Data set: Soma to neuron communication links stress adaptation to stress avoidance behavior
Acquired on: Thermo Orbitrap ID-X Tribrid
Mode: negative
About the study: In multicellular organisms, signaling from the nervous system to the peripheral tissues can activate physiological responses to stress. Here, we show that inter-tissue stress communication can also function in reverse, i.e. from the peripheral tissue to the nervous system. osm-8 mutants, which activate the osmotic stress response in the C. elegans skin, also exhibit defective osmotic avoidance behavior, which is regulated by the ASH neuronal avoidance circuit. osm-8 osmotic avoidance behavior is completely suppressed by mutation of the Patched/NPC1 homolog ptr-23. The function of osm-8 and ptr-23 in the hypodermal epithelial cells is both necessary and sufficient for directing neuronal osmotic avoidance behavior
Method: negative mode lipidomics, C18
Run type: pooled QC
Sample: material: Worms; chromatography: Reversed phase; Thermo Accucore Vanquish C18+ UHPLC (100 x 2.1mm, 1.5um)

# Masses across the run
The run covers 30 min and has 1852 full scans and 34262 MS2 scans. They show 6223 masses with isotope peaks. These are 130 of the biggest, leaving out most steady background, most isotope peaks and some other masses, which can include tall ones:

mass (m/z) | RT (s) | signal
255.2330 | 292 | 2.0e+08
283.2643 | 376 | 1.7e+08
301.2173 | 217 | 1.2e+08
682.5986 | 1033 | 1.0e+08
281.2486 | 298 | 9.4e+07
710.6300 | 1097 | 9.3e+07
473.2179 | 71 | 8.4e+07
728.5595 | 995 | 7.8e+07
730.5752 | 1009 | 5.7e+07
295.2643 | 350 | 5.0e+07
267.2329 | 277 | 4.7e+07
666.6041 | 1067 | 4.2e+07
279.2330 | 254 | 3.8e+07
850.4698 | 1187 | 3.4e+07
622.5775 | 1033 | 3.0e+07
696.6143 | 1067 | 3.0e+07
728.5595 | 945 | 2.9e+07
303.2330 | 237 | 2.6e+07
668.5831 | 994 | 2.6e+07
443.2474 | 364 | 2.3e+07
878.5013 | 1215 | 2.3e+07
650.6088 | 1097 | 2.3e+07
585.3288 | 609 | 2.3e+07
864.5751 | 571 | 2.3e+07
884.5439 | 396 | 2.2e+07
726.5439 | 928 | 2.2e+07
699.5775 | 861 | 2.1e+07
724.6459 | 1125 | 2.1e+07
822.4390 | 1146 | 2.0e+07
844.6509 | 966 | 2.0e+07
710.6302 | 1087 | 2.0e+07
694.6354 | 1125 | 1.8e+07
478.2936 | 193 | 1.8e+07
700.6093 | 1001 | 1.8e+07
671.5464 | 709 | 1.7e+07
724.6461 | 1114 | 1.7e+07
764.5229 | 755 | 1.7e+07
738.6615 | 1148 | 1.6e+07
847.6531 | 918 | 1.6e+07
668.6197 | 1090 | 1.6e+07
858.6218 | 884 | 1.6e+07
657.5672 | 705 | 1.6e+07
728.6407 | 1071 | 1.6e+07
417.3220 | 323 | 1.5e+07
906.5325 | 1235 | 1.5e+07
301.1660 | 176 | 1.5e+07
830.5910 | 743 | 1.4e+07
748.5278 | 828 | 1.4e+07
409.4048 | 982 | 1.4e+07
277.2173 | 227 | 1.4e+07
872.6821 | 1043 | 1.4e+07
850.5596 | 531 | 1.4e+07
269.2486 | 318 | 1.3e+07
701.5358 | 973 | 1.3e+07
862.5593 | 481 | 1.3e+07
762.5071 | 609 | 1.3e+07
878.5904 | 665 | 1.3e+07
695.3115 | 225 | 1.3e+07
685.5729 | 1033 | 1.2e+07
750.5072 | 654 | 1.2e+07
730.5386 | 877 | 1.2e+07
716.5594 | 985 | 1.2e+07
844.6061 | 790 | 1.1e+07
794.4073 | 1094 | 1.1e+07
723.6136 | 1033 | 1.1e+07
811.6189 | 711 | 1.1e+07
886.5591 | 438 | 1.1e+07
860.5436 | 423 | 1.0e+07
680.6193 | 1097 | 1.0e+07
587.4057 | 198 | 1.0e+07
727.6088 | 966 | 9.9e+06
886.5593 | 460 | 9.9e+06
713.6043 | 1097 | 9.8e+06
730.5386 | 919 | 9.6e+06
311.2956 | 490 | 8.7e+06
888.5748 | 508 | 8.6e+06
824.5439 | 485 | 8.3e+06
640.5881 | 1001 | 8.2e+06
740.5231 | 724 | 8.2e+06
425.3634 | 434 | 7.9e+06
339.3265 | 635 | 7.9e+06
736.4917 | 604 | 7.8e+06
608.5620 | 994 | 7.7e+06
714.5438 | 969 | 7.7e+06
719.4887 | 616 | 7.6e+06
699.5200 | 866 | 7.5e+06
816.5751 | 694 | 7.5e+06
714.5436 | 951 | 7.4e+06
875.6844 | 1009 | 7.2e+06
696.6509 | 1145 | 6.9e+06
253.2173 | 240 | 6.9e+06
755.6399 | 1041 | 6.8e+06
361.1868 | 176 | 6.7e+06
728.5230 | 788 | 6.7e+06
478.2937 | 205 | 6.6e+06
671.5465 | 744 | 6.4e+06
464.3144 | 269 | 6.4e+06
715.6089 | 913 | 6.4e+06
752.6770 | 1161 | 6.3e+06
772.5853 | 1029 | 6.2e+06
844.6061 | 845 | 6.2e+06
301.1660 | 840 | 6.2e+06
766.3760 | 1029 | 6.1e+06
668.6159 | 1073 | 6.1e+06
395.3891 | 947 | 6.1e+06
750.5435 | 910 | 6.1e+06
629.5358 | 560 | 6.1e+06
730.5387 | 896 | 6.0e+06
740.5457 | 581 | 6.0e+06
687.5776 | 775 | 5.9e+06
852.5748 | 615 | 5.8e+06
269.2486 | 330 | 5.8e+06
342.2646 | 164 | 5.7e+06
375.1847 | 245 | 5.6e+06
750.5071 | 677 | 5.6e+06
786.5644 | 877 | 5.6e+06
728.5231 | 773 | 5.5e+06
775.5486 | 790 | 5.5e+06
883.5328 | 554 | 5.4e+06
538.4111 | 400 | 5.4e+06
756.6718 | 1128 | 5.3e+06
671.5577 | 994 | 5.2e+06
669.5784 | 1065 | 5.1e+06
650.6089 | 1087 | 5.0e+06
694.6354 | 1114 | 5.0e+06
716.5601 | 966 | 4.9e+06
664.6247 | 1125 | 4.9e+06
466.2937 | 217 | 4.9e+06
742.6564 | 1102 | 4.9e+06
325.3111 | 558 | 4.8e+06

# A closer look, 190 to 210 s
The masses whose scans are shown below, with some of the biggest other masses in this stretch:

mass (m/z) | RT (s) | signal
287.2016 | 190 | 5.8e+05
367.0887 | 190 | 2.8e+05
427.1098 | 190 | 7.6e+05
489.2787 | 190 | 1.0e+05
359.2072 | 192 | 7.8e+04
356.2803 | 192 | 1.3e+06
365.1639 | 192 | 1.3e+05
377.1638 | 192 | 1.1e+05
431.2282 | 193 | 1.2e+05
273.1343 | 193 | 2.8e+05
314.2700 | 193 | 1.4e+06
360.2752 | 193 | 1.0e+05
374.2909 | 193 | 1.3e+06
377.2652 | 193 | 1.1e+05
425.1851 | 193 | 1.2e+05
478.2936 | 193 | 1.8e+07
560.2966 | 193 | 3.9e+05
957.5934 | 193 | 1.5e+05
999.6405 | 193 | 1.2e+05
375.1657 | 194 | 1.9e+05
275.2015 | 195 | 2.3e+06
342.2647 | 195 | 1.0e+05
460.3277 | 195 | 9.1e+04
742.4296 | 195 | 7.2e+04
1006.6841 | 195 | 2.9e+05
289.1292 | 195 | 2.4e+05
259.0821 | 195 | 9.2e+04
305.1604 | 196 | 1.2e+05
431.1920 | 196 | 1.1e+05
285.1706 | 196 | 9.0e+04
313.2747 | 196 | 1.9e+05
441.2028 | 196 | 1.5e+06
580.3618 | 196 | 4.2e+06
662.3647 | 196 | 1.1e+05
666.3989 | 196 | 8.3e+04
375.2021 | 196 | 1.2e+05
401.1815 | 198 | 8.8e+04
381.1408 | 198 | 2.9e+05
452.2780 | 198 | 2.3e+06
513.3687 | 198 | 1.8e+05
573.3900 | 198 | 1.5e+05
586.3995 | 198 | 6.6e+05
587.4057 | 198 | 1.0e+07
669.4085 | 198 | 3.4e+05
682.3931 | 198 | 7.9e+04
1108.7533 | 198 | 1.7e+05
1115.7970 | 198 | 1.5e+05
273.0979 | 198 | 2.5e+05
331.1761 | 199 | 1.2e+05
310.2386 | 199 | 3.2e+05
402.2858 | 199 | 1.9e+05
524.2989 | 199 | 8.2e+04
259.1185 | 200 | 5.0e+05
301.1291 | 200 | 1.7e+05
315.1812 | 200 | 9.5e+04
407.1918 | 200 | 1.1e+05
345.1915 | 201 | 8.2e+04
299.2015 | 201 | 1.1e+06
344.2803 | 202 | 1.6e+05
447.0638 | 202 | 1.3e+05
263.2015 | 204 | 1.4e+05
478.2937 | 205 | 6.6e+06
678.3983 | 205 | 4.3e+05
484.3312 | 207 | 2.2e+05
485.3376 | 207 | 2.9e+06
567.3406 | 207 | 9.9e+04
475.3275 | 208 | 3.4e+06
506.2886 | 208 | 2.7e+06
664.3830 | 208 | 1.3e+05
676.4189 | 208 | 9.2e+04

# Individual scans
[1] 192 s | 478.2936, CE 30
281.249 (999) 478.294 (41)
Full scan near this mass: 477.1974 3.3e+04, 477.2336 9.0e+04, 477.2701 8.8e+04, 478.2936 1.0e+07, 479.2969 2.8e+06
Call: Composition C23H45NO7P-; not identified further. Class: Glycerophospholipids. May be an in-source fragment.
Assigned peaks:
281.249: C18H33O2-
478.294: C23H45NO7P- (precursor)

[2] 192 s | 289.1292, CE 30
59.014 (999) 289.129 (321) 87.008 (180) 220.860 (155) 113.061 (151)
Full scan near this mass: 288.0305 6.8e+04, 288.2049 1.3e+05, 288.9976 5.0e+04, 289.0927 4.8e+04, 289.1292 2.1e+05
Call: Composition C13H21O7-; not identified further.
Assigned peaks:
59.014: C2H3O2-
87.008: C3H3O3-
113.061: C6H9O2-
289.129: C13H21O7- (precursor)

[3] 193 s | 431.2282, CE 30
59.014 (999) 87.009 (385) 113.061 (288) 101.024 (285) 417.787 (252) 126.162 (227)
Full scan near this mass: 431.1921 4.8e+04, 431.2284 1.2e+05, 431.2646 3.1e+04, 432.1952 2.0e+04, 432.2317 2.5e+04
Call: Composition C21H35O9-; not identified further.
Assigned peaks:
59.014: C2H3O2-
87.009: C3H3O3-
101.024: C4H5O3-
113.061: C6H9O2-

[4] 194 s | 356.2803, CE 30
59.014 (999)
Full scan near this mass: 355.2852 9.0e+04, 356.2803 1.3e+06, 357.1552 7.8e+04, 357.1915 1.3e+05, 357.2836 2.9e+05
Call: Composition C20H38NO4-; not identified further.
Assigned peaks:
59.014: C2H3O2-

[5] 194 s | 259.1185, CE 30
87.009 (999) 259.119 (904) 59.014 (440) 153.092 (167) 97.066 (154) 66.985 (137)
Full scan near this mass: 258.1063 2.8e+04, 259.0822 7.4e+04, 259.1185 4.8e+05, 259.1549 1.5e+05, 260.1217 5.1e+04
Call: Composition C12H19O6-; not identified further.
Assigned peaks:
59.014: C2H3O2-
87.009: C3H3O3-
97.066: C6H9O-
153.092: C9H13O2-
259.119: C12H19O6- (precursor)

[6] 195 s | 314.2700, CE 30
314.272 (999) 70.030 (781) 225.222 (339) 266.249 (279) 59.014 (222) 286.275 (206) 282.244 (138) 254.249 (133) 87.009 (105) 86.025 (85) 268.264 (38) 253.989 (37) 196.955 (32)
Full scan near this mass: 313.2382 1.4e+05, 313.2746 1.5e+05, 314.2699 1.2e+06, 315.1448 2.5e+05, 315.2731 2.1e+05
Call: Composition C18H36NO3-; not identified further.
Assigned peaks:
59.014: C2H3O2-
70.030: C3H4NO-
86.025: C3H4NO2-
87.009: C3H3O3-
225.222: C15H29O- loss of C3H7NO2
254.249: C16H32NO- loss of C2H4O2
266.249: C17H32NO- loss of CH4O2
268.264: C17H34NO- loss of CH2O2
282.244: C17H32NO2- loss of CH4O
286.275: C17H36NO2- loss of CO
314.272: C18H36NO3- (precursor)

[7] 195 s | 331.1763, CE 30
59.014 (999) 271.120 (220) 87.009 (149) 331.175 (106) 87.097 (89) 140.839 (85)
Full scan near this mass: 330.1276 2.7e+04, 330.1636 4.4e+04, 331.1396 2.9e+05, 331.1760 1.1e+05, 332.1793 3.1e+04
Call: Composition C16H27O7-; not identified further.
Assigned peaks:
59.014: C2H3O2-
87.009: C3H3O3-
331.175: C16H27O7- (precursor)

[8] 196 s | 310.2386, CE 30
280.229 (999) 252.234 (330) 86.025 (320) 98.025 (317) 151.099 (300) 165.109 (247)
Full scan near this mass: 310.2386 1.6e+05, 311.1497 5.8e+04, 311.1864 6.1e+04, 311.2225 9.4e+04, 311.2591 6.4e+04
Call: Ion C18H32NO3-, likely [M-H]- of C18H33NO3; structure open.
Ranked candidates for C18H33NO3 [M-H]-:
CCCCCCCCCCCCC=CC1OC(=O)NC1CO (in silico) (0.08)
C14-homoserine lactone, CCCCCCCCCCCCCC(=O)NC1CCOC1=O (0.04)
something else (0.88)
Assigned peaks:
86.025: C3H4NO2-
98.025: C4H4NO2-
252.234: C16H30NO- loss of C2H2O2
280.229: C17H30NO2- loss of CH2O

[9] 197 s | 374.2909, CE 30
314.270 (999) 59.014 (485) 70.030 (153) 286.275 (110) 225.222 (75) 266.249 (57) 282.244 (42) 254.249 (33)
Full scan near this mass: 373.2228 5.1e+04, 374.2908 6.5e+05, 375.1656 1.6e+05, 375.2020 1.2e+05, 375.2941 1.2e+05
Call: Composition C20H40NO5-; not identified further. Class: Carboxylic acids and derivatives.
Assigned peaks:
59.014: C2H3O2-
70.030: C3H4NO-
225.222: C15H29O-
266.249: C17H32NO-
282.244: C17H32NO2- loss of C3H8O3
286.275: C17H36NO2- loss of C3H4O3
314.270: C18H36NO3- loss of C2H4O2

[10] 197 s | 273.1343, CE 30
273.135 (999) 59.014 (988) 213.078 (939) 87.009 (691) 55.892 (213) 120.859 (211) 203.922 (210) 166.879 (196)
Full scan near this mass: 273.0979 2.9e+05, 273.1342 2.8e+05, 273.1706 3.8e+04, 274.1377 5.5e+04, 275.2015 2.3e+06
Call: Composition C13H21O6-; not identified further.
Assigned peaks:
59.014: C2H3O2-
87.009: C3H3O3-
213.078: C10H13O5- loss of C3H8O
273.135: C13H21O6- (precursor)

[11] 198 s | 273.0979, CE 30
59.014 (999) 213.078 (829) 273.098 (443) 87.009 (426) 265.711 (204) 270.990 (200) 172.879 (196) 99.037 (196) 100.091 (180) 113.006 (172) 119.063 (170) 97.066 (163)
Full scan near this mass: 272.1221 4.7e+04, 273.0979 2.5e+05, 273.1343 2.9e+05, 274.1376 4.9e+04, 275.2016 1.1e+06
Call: Composition C12H17O7-; not identified further. A better scan would help confirm this. The spectrum may be mixed.
Assigned peaks:
59.014: C2H3O2-
87.009: C3H3O3-
97.066: C6H9O-
213.078: C10H13O5- loss of C2H4O2
273.098: C12H17O7- (precursor)

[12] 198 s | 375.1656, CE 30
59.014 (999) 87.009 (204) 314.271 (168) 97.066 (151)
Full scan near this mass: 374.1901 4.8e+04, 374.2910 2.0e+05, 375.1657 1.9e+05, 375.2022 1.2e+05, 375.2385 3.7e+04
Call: Composition C17H27O9-; not identified further.
Assigned peaks:
59.014: C2H3O2-
87.009: C3H3O3-
97.066: C6H9O-

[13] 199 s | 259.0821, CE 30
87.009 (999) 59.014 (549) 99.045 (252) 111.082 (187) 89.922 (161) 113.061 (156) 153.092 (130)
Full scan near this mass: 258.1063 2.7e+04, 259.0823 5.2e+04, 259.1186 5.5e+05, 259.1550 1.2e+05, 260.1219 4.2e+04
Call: Composition C11H15O7-; not identified further.
Assigned peaks:
59.014: C2H3O2-
87.009: C3H3O3-
99.045: C5H7O2-
111.082: C7H11O-
113.061: C6H9O2-
153.092: C9H13O2-

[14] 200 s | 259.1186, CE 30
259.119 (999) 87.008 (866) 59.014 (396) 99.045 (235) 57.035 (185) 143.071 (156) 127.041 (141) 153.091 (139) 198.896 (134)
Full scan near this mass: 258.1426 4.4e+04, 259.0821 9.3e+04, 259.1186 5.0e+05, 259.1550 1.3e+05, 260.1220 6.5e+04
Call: Composition C12H19O6-; not identified further.
Assigned peaks:
57.035: C3H5O-
59.014: C2H3O2-
87.008: C3H3O3-
99.045: C5H7O2-
127.041: C6H7O3-
143.071: C7H11O3-
153.091: C9H13O2-
259.119: C12H19O6- (precursor)

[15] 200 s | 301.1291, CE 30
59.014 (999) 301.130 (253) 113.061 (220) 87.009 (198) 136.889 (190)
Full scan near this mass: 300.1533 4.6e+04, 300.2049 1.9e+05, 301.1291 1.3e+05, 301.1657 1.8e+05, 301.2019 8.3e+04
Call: Composition C14H21O7-; not identified further.
Assigned peaks:
59.014: C2H3O2-
87.009: C3H3O3-
113.061: C6H9O2-
301.130: C14H21O7- (precursor)

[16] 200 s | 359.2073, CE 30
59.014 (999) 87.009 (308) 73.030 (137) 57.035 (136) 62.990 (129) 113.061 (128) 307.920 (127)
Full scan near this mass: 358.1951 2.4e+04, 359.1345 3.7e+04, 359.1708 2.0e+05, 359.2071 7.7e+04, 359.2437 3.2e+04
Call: Composition C18H31O7-; not identified further.
Assigned peaks:
57.035: C3H5O-
59.014: C2H3O2-
73.030: C3H5O2-
87.009: C3H3O3-
113.061: C6H9O2-

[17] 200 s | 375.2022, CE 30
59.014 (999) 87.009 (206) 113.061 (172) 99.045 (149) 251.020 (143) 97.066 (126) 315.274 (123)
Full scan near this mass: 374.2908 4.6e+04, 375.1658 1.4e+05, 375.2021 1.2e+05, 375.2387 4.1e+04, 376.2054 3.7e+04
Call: Composition C18H31O8-; not identified further.
Assigned peaks:
59.014: C2H3O2-
87.009: C3H3O3-
97.066: C6H9O-
99.045: C5H7O2-
113.061: C6H9O2-

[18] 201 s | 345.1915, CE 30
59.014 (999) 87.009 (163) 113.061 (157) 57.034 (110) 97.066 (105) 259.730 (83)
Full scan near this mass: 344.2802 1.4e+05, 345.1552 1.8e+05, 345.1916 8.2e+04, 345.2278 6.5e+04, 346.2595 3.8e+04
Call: Composition C17H29O7-; not identified further.
Assigned peaks:
57.034: C3H5O-
59.014: C2H3O2-
87.009: C3H3O3-
97.066: C6H9O-
113.061: C6H9O2-

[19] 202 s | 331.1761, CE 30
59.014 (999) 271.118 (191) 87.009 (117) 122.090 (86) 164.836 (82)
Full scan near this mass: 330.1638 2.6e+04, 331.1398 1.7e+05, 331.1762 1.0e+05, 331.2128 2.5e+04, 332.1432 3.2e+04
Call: Composition C16H27O7-; not identified further.
Assigned peaks:
59.014: C2H3O2-
87.009: C3H3O3-
271.118: C13H19O6- loss of C3H8O

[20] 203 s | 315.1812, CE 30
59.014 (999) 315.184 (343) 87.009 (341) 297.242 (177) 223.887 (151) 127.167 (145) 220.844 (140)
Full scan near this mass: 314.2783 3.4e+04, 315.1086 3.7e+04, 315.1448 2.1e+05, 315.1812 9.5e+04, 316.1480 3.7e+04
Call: Best ion formula, uncertain: C16H27O6-. The spectrum may be mixed.
Assigned peaks:
59.014: C2H3O2-
87.009: C3H3O3-
315.184: C16H27O6- (precursor)

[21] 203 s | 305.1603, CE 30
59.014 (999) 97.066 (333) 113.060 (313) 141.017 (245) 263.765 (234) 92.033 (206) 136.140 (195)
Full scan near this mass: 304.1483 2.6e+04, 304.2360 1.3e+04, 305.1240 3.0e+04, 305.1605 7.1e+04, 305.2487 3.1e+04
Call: Composition C14H25O7-; not identified further. A better scan would help confirm this.
Assigned peaks:
59.014: C2H3O2-
97.066: C6H9O-
113.060: C6H9O2-

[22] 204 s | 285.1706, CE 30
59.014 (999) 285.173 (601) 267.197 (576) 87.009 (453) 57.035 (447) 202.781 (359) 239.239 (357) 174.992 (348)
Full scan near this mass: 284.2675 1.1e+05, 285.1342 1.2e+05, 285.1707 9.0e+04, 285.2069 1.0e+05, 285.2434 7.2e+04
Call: Best ion formula, uncertain: C15H25O5-. A better scan would help confirm this. The spectrum may be mixed.
Assigned peaks:
57.035: C3H5O-
59.014: C2H3O2-
87.009: C3H3O3-
285.173: C15H25O5- (precursor)

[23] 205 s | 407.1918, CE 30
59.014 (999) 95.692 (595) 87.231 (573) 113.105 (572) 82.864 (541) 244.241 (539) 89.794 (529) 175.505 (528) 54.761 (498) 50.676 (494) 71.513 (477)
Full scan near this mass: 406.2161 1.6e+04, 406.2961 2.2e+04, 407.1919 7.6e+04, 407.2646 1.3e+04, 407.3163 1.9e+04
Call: Best ion formula, uncertain: C18H31O10-. Some main peaks are unassigned, so the spectrum may be mixed.

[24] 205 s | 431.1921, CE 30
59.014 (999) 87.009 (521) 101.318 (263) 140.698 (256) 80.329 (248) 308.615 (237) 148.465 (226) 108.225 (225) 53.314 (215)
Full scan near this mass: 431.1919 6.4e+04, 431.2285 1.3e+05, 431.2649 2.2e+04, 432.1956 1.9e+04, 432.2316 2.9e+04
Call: Composition C20H31O10-; not identified further. A better scan would help confirm this. Some main peaks are unassigned, so the spectrum may be mixed. The spectrum may be mixed.

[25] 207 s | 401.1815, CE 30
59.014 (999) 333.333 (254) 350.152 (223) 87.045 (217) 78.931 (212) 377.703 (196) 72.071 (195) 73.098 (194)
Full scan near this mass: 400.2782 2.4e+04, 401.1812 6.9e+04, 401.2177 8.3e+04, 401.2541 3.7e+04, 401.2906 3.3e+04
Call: Best ion formula, uncertain: C19H29O9-. A better scan would help confirm this. Some main peaks are unassigned, so the spectrum may be mixed. The spectrum may be mixed.

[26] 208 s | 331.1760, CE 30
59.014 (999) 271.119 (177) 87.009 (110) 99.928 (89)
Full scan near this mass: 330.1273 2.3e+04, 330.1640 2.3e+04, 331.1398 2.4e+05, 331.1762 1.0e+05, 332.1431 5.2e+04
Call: Composition C16H27O7-; not identified further.
Assigned peaks:
59.014: C2H3O2-
87.009: C3H3O3-
271.119: C13H19O6- loss of C3H8O

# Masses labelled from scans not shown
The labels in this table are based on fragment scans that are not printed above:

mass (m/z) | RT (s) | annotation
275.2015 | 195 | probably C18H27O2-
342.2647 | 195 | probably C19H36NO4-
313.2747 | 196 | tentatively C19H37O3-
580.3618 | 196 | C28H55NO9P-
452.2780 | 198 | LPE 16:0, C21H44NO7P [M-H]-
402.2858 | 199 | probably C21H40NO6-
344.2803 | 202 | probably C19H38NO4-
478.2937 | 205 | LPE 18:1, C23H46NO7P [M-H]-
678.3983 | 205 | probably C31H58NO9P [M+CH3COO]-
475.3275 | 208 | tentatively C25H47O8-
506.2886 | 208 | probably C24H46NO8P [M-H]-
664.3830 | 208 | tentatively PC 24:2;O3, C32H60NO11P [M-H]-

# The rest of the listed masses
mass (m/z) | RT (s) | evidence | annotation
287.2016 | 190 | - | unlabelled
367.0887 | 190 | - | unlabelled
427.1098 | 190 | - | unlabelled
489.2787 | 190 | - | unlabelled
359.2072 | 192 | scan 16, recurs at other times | C18H31O7- (perhaps background, or a peak's tail)
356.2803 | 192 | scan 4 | C20H38NO4-
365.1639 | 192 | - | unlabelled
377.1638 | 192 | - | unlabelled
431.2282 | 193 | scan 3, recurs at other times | C21H35O9- (perhaps background, or a peak's tail)
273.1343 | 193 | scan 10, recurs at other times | C13H21O6- (perhaps background, or a peak's tail)
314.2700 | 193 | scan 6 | C18H36NO3-, which with 360.2752 and 377.2652 fits [M-H]- of C18H37NO3
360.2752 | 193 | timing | probably [M+HCOO]- of the molecule that gives 314.2700 (C18H37NO3)
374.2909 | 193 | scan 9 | C20H40NO5-
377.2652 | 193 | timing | probably [M+NO3]- of the molecule that gives 314.2700 (C18H37NO3)
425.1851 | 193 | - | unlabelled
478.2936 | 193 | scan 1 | C23H45NO7P-, which with 560.2966 and 957.5934 fits [M-H]- of C23H46NO7P
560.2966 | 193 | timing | probably [M-H+CH3COONa]- of the molecule that gives 478.2936 (C23H46NO7P)
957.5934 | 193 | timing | probably [2M-H]- of the molecule that gives 478.2936 (C23H46NO7P)
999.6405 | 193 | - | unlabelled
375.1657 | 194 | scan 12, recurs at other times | C17H27O9- (perhaps background, or a peak's tail)
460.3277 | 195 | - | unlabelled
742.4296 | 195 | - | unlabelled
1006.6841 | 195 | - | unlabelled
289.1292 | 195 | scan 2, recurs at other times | C13H21O7- (perhaps background, or a peak's tail)
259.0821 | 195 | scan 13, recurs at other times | C11H15O7- (perhaps background, or a peak's tail)
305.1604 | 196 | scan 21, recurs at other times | probably C14H25O7- (perhaps background, or a peak's tail)
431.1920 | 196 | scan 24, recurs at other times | probably C20H31O10- (the spectrum may be mixed) (perhaps background, or a peak's tail)
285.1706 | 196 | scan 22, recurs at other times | tentatively C15H25O5- (the spectrum may be mixed) (perhaps background, or a peak's tail)
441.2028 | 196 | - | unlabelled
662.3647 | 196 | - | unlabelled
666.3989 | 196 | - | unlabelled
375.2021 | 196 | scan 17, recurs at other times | C18H31O8- (perhaps background, or a peak's tail)
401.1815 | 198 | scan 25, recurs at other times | tentatively C19H29O9- (the spectrum may be mixed) (perhaps background, or a peak's tail)
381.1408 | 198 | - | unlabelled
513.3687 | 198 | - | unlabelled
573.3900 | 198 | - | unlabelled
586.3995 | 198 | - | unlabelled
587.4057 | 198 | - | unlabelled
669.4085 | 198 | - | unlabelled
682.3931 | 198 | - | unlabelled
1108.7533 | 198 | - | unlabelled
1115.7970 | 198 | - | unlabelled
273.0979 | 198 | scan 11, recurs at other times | probably C12H17O7- (the spectrum may be mixed) (perhaps background, or a peak's tail)
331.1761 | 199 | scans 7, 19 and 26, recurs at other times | C16H27O7- (perhaps background, or a peak's tail)
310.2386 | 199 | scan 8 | probably C18H33NO3 [M-H]-
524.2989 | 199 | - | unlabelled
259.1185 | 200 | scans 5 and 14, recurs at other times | C12H19O6- (perhaps background, or a peak's tail)
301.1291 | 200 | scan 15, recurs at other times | C14H21O7- (perhaps background, or a peak's tail)
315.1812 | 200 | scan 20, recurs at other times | tentatively C16H27O6- (the spectrum may be mixed) (perhaps background, or a peak's tail)
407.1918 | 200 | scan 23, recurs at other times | tentatively C18H31O10- (the spectrum may be mixed) (perhaps background, or a peak's tail)
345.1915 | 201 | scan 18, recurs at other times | C17H29O7- (perhaps background, or a peak's tail)
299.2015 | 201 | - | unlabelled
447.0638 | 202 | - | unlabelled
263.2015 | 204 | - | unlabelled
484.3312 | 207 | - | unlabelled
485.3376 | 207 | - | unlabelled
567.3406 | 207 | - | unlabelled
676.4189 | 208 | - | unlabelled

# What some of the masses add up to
- At 193 s, 3 masses probably come from one molecule, C23H46NO7P: 478.2936 [M-H]-, 560.2966 [M-H+CH3COONa]- and 957.5934 [2M-H]-.
- At 193 s, 3 masses probably come from one molecule, C18H37NO3: 314.2700 [M-H]-, 360.2752 [M+HCOO]- and 377.2652 [M+NO3]-.